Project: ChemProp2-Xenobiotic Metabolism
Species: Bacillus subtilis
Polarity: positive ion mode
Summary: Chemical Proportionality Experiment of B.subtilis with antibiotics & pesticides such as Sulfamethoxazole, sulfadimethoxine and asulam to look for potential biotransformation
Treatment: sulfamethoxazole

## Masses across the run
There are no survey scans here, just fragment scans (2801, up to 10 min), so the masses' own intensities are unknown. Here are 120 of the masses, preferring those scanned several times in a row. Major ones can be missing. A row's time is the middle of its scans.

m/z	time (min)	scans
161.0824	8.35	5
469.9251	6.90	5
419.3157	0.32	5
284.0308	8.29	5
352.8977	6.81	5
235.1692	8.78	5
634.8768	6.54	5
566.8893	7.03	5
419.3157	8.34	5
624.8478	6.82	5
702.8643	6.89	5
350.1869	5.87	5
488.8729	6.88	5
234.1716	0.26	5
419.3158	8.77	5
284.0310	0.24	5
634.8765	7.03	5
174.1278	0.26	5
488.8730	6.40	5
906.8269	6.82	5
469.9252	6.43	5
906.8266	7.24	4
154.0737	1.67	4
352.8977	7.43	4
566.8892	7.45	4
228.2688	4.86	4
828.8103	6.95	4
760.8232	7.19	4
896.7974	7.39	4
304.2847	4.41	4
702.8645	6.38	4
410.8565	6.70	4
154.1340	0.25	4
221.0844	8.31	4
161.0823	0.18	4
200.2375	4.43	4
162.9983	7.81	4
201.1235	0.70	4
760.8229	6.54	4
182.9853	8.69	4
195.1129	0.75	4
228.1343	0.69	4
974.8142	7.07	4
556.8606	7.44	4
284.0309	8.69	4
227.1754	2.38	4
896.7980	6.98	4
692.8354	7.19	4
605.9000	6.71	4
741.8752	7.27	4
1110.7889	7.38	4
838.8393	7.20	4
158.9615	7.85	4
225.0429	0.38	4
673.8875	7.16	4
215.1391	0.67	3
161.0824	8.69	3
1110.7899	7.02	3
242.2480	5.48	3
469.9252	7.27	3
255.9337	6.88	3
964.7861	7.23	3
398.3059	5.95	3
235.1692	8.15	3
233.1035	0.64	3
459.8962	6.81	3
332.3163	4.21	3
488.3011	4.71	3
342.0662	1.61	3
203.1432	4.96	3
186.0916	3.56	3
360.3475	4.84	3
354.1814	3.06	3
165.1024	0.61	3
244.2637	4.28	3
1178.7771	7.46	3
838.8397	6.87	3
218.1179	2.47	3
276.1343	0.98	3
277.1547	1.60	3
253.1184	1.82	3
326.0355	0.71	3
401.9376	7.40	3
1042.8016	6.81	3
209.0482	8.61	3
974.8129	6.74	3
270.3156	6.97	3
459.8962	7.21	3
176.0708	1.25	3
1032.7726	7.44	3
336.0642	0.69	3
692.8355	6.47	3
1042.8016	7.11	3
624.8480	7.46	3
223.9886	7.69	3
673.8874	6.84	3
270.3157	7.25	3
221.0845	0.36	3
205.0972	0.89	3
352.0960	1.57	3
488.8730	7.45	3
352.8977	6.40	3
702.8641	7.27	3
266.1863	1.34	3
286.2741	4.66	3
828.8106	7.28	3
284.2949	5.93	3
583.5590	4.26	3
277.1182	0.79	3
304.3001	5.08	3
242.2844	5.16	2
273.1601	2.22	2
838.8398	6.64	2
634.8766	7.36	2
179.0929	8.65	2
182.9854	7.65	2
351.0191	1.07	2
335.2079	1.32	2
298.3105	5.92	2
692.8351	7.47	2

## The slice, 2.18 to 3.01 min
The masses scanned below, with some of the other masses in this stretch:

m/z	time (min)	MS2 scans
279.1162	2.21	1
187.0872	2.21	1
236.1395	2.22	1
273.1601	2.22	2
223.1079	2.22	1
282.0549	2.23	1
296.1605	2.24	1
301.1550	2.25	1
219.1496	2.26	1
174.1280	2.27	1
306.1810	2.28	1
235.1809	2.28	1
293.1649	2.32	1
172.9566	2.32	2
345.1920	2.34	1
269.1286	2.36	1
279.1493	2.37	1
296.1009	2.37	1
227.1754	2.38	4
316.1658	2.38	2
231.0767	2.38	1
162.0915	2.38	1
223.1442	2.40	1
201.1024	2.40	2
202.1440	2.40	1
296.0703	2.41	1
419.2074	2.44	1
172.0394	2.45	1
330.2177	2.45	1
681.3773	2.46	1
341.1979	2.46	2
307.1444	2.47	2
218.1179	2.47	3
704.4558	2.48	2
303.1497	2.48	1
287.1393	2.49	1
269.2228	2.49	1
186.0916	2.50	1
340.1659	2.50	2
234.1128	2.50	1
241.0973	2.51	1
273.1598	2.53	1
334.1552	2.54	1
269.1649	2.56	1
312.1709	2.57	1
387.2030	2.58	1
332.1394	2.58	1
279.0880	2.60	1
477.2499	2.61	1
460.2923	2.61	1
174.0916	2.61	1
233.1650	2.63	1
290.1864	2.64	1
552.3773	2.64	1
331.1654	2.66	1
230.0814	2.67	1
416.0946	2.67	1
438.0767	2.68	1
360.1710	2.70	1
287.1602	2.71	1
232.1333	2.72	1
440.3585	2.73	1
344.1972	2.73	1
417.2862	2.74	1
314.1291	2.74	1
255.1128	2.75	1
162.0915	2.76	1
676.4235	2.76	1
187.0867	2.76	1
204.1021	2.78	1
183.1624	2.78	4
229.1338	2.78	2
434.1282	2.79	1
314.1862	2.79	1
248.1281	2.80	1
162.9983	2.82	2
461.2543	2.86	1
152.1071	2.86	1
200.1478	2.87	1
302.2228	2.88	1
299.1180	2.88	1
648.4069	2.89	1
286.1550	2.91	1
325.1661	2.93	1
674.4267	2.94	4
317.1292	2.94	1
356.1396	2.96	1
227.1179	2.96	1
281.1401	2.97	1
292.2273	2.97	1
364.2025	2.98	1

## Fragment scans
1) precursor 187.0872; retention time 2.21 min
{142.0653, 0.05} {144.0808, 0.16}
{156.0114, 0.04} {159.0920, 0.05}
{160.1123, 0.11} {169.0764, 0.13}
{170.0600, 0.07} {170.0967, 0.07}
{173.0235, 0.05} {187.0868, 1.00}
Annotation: Likely formula C11H10N2O ([M+H]+, ion C11H11N2O+). Confidence 0.73.
Structure candidates, most likely first: Tryptophan, NC(Cc1c[nH]c2ccccc12)C(=O)O as [M+H-H2O]+ 8%; Oxonoreleagnine, OC1=NCCc2c1[nH]c1ccccc21 as [M+H]+ 6%; O=C1NCCc2c[nH]c3cccc1c23 as [M+H]+ 4%; none of these 82%
Assigned peaks: 142.0653 C10H8N+ (CH3NO lost); 144.0808 C10H10N+ (HNCO lost); 159.0920 C10H11N2+ (CO lost); 169.0764 C11H9N2+ (H2O lost); 170.0600 C11H8NO+ (NH3 lost); 187.0868 precursor

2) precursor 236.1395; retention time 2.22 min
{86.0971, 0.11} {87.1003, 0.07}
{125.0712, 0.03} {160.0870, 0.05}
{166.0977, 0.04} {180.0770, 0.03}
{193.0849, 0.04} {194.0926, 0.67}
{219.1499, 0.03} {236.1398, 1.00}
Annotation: Ion formula C12H18N3O2+; adduct and structure open. Confidence 0.95.
Assigned peaks: 86.0971 C5H12N+; 125.0712 C6H9N2O+; 160.0870 C9H10N3+ (C3H8O2 lost); 166.0977 C8H12N3O+ (C4H6O lost); 180.0770 C8H10N3O2+ (C4H8 lost); 194.0926 C9H12N3O2+ (C3H6 lost); 236.1398 precursor

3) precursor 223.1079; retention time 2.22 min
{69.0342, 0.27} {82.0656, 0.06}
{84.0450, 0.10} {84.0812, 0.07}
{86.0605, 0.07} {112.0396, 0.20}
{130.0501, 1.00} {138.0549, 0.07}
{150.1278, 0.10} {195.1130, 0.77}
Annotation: Tentative composition C11H15N2O3+. Confidence 0.72.
Assigned peaks: 69.0342 C4H5O+; 82.0656 C5H8N+; 84.0450 C4H6NO+; 84.0812 C5H10N+; 86.0605 C4H8NO+; 112.0396 C5H6NO2+; 130.0501 C5H8NO3+ (C6H7N lost); 138.0549 C7H8NO2+ (C4H7NO lost); 195.1130 C10H15N2O2+ (CO lost)

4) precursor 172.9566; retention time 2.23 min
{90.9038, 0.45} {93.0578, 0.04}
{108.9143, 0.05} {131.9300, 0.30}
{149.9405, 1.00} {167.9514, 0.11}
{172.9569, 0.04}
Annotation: Reads as inorganic or metal-containing ion. Confidence 0.80.

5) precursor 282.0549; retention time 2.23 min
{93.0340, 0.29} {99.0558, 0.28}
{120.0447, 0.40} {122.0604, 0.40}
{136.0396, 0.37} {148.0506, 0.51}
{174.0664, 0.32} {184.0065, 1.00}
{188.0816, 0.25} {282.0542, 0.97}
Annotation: [M+H]+ of C11H11N3O4S, probably N-[4-[(5-methyl-1,2-oxazol-3-yl)sulfamoyl]phenyl]formamide, Cc1cc(NS(=O)(=O)c2ccc(NC=O)cc2)no1. Confidence 0.75. Likely class: Benzene and substituted derivatives.
Structure candidates for C11H11N3O4S [M+H]+, most likely first: N-[4-[(5-methyl-1,2-oxazol-3-yl)sulfamoyl]phenyl]formamide, Cc1cc(NS(=O)(=O)c2ccc(NC=O)cc2)no1 75%; none of these 25%
Assigned peaks: 93.0340 C6H5O+; 99.0558 C4H7N2O+ (*Nc1cc(C)on1); 120.0447 C7H6NO+ (*c1ccc(NC=O)cc1); 122.0604 C7H8NO+ (*c1ccc(NC=O)cc1); 136.0396 C7H6NO2+; 148.0506 C7H6N3O+; 174.0664 C9H8N3O+; 184.0065 C7H6NO3S+ (*S(=O)(=O)c1ccc(NC=O)cc1); 188.0816 C10H10N3O+ (CH2O3S lost); 282.0542 precursor

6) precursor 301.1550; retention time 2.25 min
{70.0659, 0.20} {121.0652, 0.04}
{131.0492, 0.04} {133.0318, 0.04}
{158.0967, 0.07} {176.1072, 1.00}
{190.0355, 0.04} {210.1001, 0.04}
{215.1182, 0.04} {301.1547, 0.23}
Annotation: Likely formula C17H20N2O3 ([M+H]+, ion C17H21N2O3+). Confidence 0.74.
Assigned peaks: 70.0659 C4H8N+; 131.0492 C9H7O+; 158.0967 C11H12N+; 176.1072 C11H14NO+; 215.1182 C13H15N2O+ (C4H6O2 lost); 301.1547 precursor

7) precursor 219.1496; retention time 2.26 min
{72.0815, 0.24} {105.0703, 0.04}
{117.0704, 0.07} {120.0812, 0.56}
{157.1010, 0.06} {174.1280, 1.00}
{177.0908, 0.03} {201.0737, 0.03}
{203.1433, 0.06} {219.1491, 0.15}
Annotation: Ion formula C13H19N2O+; adduct and structure open. Confidence 1.00. Likely class: Carboxylic acids and derivatives.
Structure candidates, most likely first: 3-benzyl-6,6-dimethylpiperazin-2-one, CC1(C)CNC(Cc2ccccc2)C(=O)N1 as [M+H]+ 15%; 2-[(2-hydroxy-2-phenylethyl)amino]-3-methylbutanamide, CC(C)C(NCC(O)c1ccccc1)C(N)=O as [M+H-H2O]+ 4%; none of these 81%
Assigned peaks: 72.0815 C4H10N+; 117.0704 C9H9+; 120.0812 C8H10N+ (C5H9NO lost); 157.1010 C12H13+ (CH6N2O lost); 174.1280 C12H16N+ (CH3NO lost); 219.1491 precursor

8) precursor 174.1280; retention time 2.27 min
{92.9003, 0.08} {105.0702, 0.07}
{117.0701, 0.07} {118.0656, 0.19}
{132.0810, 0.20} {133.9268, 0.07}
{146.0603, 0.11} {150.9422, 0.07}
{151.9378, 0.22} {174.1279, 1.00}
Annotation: Likely formula C12H15N ([M+H]+, ion C12H16N+). Confidence 0.90.
Assigned peaks: 105.0702 C8H9+ (C4H7N lost); 117.0701 C9H9+ (C3H7N lost); 118.0656 C8H8N+ (C4H8 lost); 132.0810 C9H10N+ (C3H6 lost); 174.1279 precursor

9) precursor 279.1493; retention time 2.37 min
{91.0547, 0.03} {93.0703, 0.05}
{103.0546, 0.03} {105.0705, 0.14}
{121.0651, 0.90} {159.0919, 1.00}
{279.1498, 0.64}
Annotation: Likely formula C18H18N2O ([M+H]+, ion C18H19N2O+). Confidence 0.76. Likely class: Quinolines and derivatives.
Structure candidates for C18H18N2O [M+H]+, most likely first: 4-[2-(quinolin-2-ylmethylamino)ethyl]phenol, Oc1ccc(CCNCc2ccc3ccccc3n2)cc1 28%; 4-[2-[(2-methylquinolin-4-yl)amino]ethyl]phenol, Cc1cc(NCCc2ccc(O)cc2)c2ccccc2n1 21%; none of these 51%
Assigned peaks: 93.0703 C7H9+; 105.0705 C8H9+; 121.0651 C8H9O+; 159.0919 C10H11N2+; 279.1498 precursor

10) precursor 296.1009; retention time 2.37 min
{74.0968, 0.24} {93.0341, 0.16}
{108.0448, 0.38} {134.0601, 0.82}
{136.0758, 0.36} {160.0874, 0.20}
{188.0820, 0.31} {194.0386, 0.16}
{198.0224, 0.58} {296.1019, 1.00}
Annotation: Ion formula C14H15N3NaO3+; adduct and structure open. This ion alone may not settle the call. Confidence 0.97.
Assigned peaks: 93.0341 C6H5O+; 108.0448 C6H6NO+; 134.0601 C8H8NO+; 136.0758 C8H10NO+; 160.0874 C9H10N3+; 188.0820 C10H10N3O+; 296.1019 precursor

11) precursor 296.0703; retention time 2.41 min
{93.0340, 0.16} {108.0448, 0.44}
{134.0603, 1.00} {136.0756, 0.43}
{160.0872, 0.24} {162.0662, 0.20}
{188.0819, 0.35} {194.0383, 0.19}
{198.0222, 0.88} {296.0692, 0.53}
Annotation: Acetyl-sulfamethoxazole, C12H13N3O4S, [M+H]+, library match (level 2). SMILES CC(=O)Nc1ccc(S(=O)(=O)Nc2cc(C)on2)cc1.
Assigned peaks: 93.0340 C6H5O+; 108.0448 C6H6NO+; 134.0603 C8H8NO+ (*c1ccc(NC(C)=O)cc1); 136.0756 C8H10NO+ (*c1ccc(NC(C)=O)cc1); 160.0872 C9H10N3+; 162.0662 C8H8N3O+; 188.0819 C10H10N3O+; 194.0383 C8H8N3OS+; 198.0222 C8H8NO3S+ (*S(=O)(=O)c1ccc(NC(C)=O)cc1); 296.0692 precursor

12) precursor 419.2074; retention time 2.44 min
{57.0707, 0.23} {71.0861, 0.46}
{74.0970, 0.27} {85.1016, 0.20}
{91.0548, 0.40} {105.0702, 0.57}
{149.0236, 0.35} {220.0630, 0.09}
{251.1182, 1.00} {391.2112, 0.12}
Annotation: Tentative composition C24H27N4O3+. Confidence 0.65.
Assigned peaks: 57.0707 C4H9+; 71.0861 C5H11+; 74.0970 C4H12N+; 85.1016 C6H13+; 91.0548 C7H7+; 105.0702 C8H9+; 149.0236 C8H5O3+; 251.1182 C16H15N2O+

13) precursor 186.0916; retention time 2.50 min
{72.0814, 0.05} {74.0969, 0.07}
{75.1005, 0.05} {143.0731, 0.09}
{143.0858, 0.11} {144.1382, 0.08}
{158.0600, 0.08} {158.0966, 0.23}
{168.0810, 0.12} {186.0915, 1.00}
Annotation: Ion formula C12H12NO+; adduct and structure open. Confidence 0.99.
Assigned peaks: 143.0731 C10H9N+•; 143.0858 C11H11+ (HNCO lost); 158.0600 C10H8NO+ (C2H4 lost); 158.0966 C11H12N+ (CO lost); 168.0810 C12H10N+ (H2O lost); 186.0915 precursor

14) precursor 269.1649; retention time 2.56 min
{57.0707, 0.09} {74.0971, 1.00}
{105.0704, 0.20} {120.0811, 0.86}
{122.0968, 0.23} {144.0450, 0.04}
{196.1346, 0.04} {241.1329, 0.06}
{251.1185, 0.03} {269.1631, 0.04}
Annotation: Likely formula C17H20N2O ([M+H]+, ion C17H21N2O+). Confidence 0.86.
Assigned peaks: 57.0707 C4H9+; 74.0971 C4H12N+; 105.0704 C8H9+; 120.0811 C8H10N+; 122.0968 C8H12N+; 144.0450 C9H6NO+; 269.1631 precursor

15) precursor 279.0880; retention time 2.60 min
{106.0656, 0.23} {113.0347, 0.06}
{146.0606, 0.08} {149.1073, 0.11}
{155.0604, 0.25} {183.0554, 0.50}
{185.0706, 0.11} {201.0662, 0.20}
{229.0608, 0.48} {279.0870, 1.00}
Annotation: Likely formula C15H10N4O2 ([M+H]+, ion C15H11N4O2+). Confidence 0.98.
Structure candidates for C15H10N4O2 [M+H]+, most likely first: O=C(c1cnc[nH]1)c1nccc2c1[nH]c1ccc(O)cc12 (in silico) 16%; O=C(c1cnc[nH]1)c1nc(O)cc2c1[nH]c1ccccc12 (in silico) 3%; none of these 81%
Assigned peaks: 113.0347 C4H5N2O2+; 146.0606 C9H8NO+; 155.0604 C10H7N2+; 183.0554 C11H7N2O+ (C4H4N2O lost); 185.0706 C11H9N2O+ (C4H2N2O lost); 201.0662 C11H9N2O2+ (C4H2N2 lost); 279.0870 precursor

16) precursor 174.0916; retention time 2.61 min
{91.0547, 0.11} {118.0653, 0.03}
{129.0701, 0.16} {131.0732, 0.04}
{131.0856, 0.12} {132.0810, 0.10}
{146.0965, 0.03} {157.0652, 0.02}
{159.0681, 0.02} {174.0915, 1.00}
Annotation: Ion formula C11H12NO+; adduct and structure open. Confidence 1.00.
Assigned peaks: 91.0547 C7H7+ (C4H5NO lost); 118.0653 C8H8N+ (C3H4O lost); 129.0701 C10H9+ (CH3NO lost); 131.0856 C10H11+ (HNCO lost); 132.0810 C9H10N+ (C2H2O lost); 146.0965 C10H12N+ (CO lost); 157.0652 C11H9O+ (NH3 lost); 159.0681 C10H9NO+•; 174.0915 precursor

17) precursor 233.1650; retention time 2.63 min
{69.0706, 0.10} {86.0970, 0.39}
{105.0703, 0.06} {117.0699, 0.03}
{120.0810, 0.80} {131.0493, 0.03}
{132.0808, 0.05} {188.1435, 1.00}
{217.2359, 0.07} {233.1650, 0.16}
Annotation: Ion formula C14H21N2O+; adduct and structure open. Confidence 0.99. Likely class: Carboxylic acids and derivatives.
Assigned peaks: 69.0706 C5H9+; 86.0970 C5H12N+; 105.0703 C8H9+; 120.0810 C8H10N+; 132.0808 C9H10N+; 188.1435 C13H18N+ (CH3NO lost); 233.1650 precursor

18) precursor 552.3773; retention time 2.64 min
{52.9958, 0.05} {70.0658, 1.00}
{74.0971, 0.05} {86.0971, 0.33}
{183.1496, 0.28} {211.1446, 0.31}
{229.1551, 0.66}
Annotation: Ion formula C28H50N5O6+; adduct and structure open. Confidence 1.00. Likely class: Carboxylic acids and derivatives.
Assigned peaks: 70.0658 C4H8N+; 74.0971 C4H12N+; 86.0971 C5H12N+; 183.1496 C10H19N2O+; 211.1446 C11H19N2O2+; 229.1551 C11H21N2O3+

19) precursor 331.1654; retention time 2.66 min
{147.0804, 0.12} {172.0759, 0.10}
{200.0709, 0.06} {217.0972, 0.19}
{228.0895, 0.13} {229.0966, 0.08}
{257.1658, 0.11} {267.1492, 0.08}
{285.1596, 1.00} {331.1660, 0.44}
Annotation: Ion formula C18H23N2O4+; adduct and structure open. Confidence 1.00. Likely class: Carboxylic acids and derivatives.
Assigned peaks: 147.0804 C10H11O+; 172.0759 C11H10NO+; 200.0709 C12H10NO2+; 217.0972 C12H13N2O2+; 228.0895 C13H12N2O2+•; 257.1658 C16H21N2O+ (C2H2O3 lost); 267.1492 C17H19N2O+ (CH2O2 + H2O lost); 285.1596 C17H21N2O2+ (CH2O2 lost); 331.1660 precursor

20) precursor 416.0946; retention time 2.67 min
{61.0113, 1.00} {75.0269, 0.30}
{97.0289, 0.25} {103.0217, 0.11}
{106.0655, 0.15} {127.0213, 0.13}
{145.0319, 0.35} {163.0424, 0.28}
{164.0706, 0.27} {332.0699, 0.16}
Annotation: Likely formula C16H21N3O6S2 ([M+H]+, ion C16H22N3O6S2+). Confidence 0.86.
Structure candidates for C16H21N3O6S2 [M+H]+, most likely first: CSCC1OC(Nc2ccc(S(=O)(=O)Nc3cc(C)on3)cc2)C(O)C1O (in silico) 17%; none of these 83%
Assigned peaks: 61.0113 C2H5S+; 75.0269 C3H7S+; 97.0289 C5H5O2+; 103.0217 C4H7OS+; 106.0655 C7H8N+; 127.0213 C6H7OS+; 145.0319 C6H9O2S+; 163.0424 C6H11O3S+; 164.0706 C9H10NO2+; 332.0699 C15H14N3O4S+

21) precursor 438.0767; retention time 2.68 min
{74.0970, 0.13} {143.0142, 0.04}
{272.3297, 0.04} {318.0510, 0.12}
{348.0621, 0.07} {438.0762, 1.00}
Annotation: Appears at about the same time as scan 20, and the two masses fit one molecule, C16H21N3O6S2, as [M+H]+ there and [M+Na]+ here. That would make the ion C16H21N3NaO6S2+.

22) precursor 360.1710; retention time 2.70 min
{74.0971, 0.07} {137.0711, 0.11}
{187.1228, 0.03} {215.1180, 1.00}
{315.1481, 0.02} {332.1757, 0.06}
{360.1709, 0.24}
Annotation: Likely formula C22H21N3O2 ([M+H]+, ion C22H22N3O2+). Confidence 0.81.
Assigned peaks: 74.0971 C4H12N+; 137.0711 C7H9N2O+; 215.1180 C13H15N2O+; 332.1757 C21H22N3O+ (CO lost); 360.1709 precursor

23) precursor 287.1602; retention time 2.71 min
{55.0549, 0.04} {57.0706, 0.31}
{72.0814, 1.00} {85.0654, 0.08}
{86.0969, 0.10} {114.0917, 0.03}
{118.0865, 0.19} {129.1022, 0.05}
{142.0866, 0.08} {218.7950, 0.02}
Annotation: Likely formula C13H22N2O5 ([M+H]+, ion C13H23N2O5+). Confidence 0.99.
Assigned peaks: 57.0706 C4H9+; 72.0814 C4H10N+; 85.0654 C5H9O+; 86.0969 C5H12N+; 118.0865 C5H12NO2+; 129.1022 C6H13N2O+; 142.0866 C7H12NO2+

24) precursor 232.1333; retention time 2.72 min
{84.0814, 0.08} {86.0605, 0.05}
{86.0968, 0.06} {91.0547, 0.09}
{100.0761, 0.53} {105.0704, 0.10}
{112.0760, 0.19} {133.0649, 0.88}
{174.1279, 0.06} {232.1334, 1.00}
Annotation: Likely formula C14H17NO2 ([M+H]+, ion C14H18NO2+). Confidence 0.86.
Structure candidates for C14H17NO2 [M+H]+, most likely first: CC(C)=CC(=O)NC1c2ccccc2CC1O 7%; CC=C(C)C(=O)NC1c2ccccc2CC1O 6%; O=C(NC1c2ccccc2CC1O)C1CCC1 5%; CC1(C(=O)NC2c3ccccc3CC2O)CC1 4%; none of these 78%
Assigned peaks: 84.0814 C5H10N+; 86.0605 C4H8NO+; 86.0968 C5H12N+; 91.0547 C7H7+; 100.0761 C5H10NO+; 105.0704 C8H9+; 112.0760 C6H10NO+; 133.0649 C9H9O+ (C5H9NO lost); 174.1279 C12H16N+ (C2H2O2 lost); 232.1334 precursor

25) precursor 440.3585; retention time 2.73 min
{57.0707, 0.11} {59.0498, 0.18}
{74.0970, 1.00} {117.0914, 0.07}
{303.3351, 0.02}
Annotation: Small ions: 117.0914 C6H13O2+, 74.0970 C4H12N+.

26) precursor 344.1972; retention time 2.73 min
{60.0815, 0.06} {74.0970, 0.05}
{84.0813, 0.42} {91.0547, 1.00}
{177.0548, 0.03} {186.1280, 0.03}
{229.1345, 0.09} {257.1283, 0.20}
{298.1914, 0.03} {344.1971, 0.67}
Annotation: Ion formula C19H26N3O3+; adduct and structure open. Confidence 0.99.
Assigned peaks: 60.0815 C3H10N+; 74.0970 C4H12N+; 84.0813 C5H10N+; 91.0547 C7H7+; 229.1345 C14H17N2O+; 257.1283 C15H17N2O2+ (C4H9NO lost); 344.1971 precursor

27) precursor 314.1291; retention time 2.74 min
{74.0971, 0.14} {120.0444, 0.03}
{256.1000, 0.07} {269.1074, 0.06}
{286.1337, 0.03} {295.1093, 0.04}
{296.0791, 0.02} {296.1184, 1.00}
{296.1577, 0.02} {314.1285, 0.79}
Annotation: Likely formula C20H15N3O ([M+H]+, ion C20H16N3O+). Confidence 0.91.
Assigned peaks: 269.1074 C19H13N2+ (CH3NO lost); 296.1184 C20H14N3+ (H2O lost); 314.1285 precursor

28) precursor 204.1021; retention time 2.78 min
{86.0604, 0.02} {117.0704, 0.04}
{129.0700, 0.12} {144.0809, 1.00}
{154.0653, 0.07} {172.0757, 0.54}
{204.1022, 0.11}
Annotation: Ion formula C12H14NO2+; adduct and structure open. Confidence 1.00.
Assigned peaks: 117.0704 C9H9+ (C3H5NO2 lost); 129.0700 C10H9+ (C2H5NO2 lost); 144.0809 C10H10N+ (C2H4O2 lost); 154.0653 C11H8N+; 172.0757 C11H10NO+ (CH4O lost); 204.1022 precursor

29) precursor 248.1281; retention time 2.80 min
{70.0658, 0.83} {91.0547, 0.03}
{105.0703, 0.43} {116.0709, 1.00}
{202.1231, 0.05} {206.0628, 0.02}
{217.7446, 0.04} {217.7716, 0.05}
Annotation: [M+H]+ of C14H17NO3; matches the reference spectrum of O=C(O)C1CCCN1C(=O)CCc1ccccc1.
Assigned peaks: 70.0658 C4H8N+ pyrrolinium (proline/pyrrolidine immonium); 91.0547 C7H7+ benzyl/tropylium; 105.0703 C8H9+ (*CCc1ccccc1); 116.0709 C5H10NO2+ (*N1CCCC1C(=O)O); 202.1231 C13H16NO+ (CH2O2 lost)

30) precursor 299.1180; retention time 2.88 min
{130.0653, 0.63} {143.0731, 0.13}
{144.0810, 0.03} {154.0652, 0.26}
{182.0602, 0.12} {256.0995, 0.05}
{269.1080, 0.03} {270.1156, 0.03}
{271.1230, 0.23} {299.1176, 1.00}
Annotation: Tentative composition C20H15N2O+. Confidence 0.75.
Assigned peaks: 130.0653 C9H8N+; 143.0731 C10H9N+•; 144.0810 C10H10N+; 154.0652 C11H8N+; 182.0602 C12H8NO+; 269.1080 C19H13N2+ (CH2O lost); 271.1230 C19H15N2+ (CO lost); 299.1176 precursor

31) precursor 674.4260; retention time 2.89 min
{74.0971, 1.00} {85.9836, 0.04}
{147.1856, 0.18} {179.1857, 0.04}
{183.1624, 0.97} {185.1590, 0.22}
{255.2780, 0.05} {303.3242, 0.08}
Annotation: Small ions: 74.0971 C4H12N+. Ranked ion formulas (unconfirmed): C38H60NO9+, score 0.27.

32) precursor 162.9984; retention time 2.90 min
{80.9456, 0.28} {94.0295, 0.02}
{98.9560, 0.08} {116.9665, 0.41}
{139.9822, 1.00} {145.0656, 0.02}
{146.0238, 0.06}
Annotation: Reads as inorganic or metal-containing ion. Confidence 0.80.

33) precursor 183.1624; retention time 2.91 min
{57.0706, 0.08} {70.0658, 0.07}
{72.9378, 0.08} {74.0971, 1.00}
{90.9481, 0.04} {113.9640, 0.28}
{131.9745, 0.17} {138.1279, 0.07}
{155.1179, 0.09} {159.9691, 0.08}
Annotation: Small ions: 138.1279 C9H16N+.

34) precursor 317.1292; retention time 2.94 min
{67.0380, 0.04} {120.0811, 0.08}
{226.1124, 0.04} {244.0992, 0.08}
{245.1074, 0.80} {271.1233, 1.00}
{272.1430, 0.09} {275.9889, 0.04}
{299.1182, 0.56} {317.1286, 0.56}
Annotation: Ion formula C20H17N2O2+; adduct and structure open. Confidence 0.99.
Assigned peaks: 120.0811 C8H10N+; 245.1074 C17H13N2+ (C3H4O2 lost); 271.1233 C19H15N2+ (CH2O2 lost); 299.1182 C20H15N2O+ (H2O lost); 317.1286 precursor

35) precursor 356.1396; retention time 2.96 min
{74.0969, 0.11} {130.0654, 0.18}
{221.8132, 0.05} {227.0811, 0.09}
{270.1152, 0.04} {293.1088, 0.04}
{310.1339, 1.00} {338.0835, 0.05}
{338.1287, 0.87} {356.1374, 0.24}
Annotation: Likely formula C22H17N3O2 ([M+H]+, ion C22H18N3O2+). Confidence 0.91.
Assigned peaks: 130.0654 C9H8N+; 227.0811 C13H11N2O2+; 310.1339 C21H16N3+ (CH2O2 lost); 338.1287 C22H16N3O+ (H2O lost); 356.1374 precursor

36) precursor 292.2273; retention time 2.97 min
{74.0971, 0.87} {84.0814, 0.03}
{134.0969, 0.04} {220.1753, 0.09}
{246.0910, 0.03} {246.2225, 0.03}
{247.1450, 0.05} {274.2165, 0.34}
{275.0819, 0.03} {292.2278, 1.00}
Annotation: Ion formula C18H30NO2+; adduct and structure open. Confidence 0.99.
Assigned peaks: 74.0971 C4H12N+; 134.0969 C9H12N+; 274.2165 C18H28NO+ (H2O lost); 292.2278 precursor

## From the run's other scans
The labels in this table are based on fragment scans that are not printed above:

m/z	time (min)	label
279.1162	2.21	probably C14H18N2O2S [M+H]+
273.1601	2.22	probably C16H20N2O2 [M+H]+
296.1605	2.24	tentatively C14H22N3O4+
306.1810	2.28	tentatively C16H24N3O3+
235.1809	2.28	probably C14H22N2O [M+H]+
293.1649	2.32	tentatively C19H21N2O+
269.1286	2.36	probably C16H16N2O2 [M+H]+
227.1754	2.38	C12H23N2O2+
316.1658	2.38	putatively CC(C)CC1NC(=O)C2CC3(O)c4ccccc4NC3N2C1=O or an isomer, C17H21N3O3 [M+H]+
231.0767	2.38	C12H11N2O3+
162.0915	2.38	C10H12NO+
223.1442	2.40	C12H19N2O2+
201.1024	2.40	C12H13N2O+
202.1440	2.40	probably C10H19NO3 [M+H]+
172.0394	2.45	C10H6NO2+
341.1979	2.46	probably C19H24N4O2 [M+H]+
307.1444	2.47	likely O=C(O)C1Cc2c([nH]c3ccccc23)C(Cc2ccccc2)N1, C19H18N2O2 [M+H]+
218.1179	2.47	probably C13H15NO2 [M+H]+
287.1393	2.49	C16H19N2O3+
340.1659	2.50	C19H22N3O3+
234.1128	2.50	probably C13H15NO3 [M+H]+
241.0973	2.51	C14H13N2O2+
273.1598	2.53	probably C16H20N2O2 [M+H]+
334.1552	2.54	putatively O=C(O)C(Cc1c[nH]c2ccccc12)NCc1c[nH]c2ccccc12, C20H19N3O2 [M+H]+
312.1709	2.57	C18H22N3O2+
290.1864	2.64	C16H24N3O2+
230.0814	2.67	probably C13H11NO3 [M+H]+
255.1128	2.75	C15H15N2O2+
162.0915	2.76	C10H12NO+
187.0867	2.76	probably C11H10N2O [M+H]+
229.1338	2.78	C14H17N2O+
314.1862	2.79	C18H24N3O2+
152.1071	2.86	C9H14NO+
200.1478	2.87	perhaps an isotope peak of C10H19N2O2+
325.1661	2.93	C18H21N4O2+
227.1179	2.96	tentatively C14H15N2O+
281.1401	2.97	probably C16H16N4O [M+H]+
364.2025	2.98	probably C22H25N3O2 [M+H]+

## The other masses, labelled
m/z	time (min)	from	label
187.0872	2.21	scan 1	probably C11H10N2O [M+H]+
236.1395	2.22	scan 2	C12H18N3O2+
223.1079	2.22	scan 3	tentatively C11H15N2O3+
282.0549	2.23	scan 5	likely N-[4-[(5-methyl-1,2-oxazol-3-yl)sulfamoyl]phenyl]formamide, C11H11N3O4S [M+H]+
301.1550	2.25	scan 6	probably C17H20N2O3 [M+H]+
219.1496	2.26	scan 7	C13H19N2O+
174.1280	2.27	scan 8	probably C12H15N [M+H]+
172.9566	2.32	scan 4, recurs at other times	probably an inorganic or metal-containing ion (perhaps background, or a peak's tail)
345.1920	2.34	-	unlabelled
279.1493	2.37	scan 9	probably C18H18N2O [M+H]+
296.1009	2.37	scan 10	probably C14H15N3NaO3+
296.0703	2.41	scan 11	putatively Acetyl-sulfamethoxazole, C12H13N3O4S [M+H]+
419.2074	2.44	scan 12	tentatively C24H27N4O3+
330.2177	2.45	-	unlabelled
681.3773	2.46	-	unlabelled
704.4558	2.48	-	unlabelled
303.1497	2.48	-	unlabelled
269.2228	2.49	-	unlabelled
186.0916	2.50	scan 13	C12H12NO+
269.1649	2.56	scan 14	probably C17H20N2O [M+H]+
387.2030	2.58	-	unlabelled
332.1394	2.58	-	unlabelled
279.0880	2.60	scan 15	probably C15H10N4O2 [M+H]+
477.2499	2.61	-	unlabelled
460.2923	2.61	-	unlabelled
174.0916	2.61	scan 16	C11H12NO+
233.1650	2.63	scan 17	C14H21N2O+
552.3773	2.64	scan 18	C28H50N5O6+
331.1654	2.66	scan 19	C18H23N2O4+
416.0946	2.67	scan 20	probably C16H21N3O6S2 [M+H]+
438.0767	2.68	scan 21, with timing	probably [M+Na]+ of the molecule that gives 416.0946 (C16H21N3O6S2)
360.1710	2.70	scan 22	probably C22H21N3O2 [M+H]+
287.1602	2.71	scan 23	probably C13H22N2O5 [M+H]+
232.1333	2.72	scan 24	probably C14H17NO2 [M+H]+
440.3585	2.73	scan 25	unlabelled
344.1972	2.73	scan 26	C19H26N3O3+
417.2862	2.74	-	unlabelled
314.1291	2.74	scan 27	probably C20H15N3O [M+H]+
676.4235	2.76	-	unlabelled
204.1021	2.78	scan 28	C12H14NO2+
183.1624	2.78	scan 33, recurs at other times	unlabelled (perhaps background, or a peak's tail)
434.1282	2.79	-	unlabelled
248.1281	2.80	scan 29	putatively O=C(O)C1CCCN1C(=O)CCc1ccccc1, C14H17NO3 [M+H]+
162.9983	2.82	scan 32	probably an inorganic or metal-containing ion
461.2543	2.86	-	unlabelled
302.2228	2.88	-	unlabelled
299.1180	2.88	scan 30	tentatively C20H15N2O+
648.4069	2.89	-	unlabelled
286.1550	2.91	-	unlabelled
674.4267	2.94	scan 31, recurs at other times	unlabelled (perhaps background, or a peak's tail)
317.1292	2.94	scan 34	C20H17N2O2+
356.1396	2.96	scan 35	probably C22H17N3O2 [M+H]+
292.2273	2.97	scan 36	C18H30NO2+

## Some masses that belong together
- At 2.67 min, 2 masses probably come from one molecule, C16H21N3O6S2: 416.0946 [M+H]+ and 438.0767 [M+Na]+.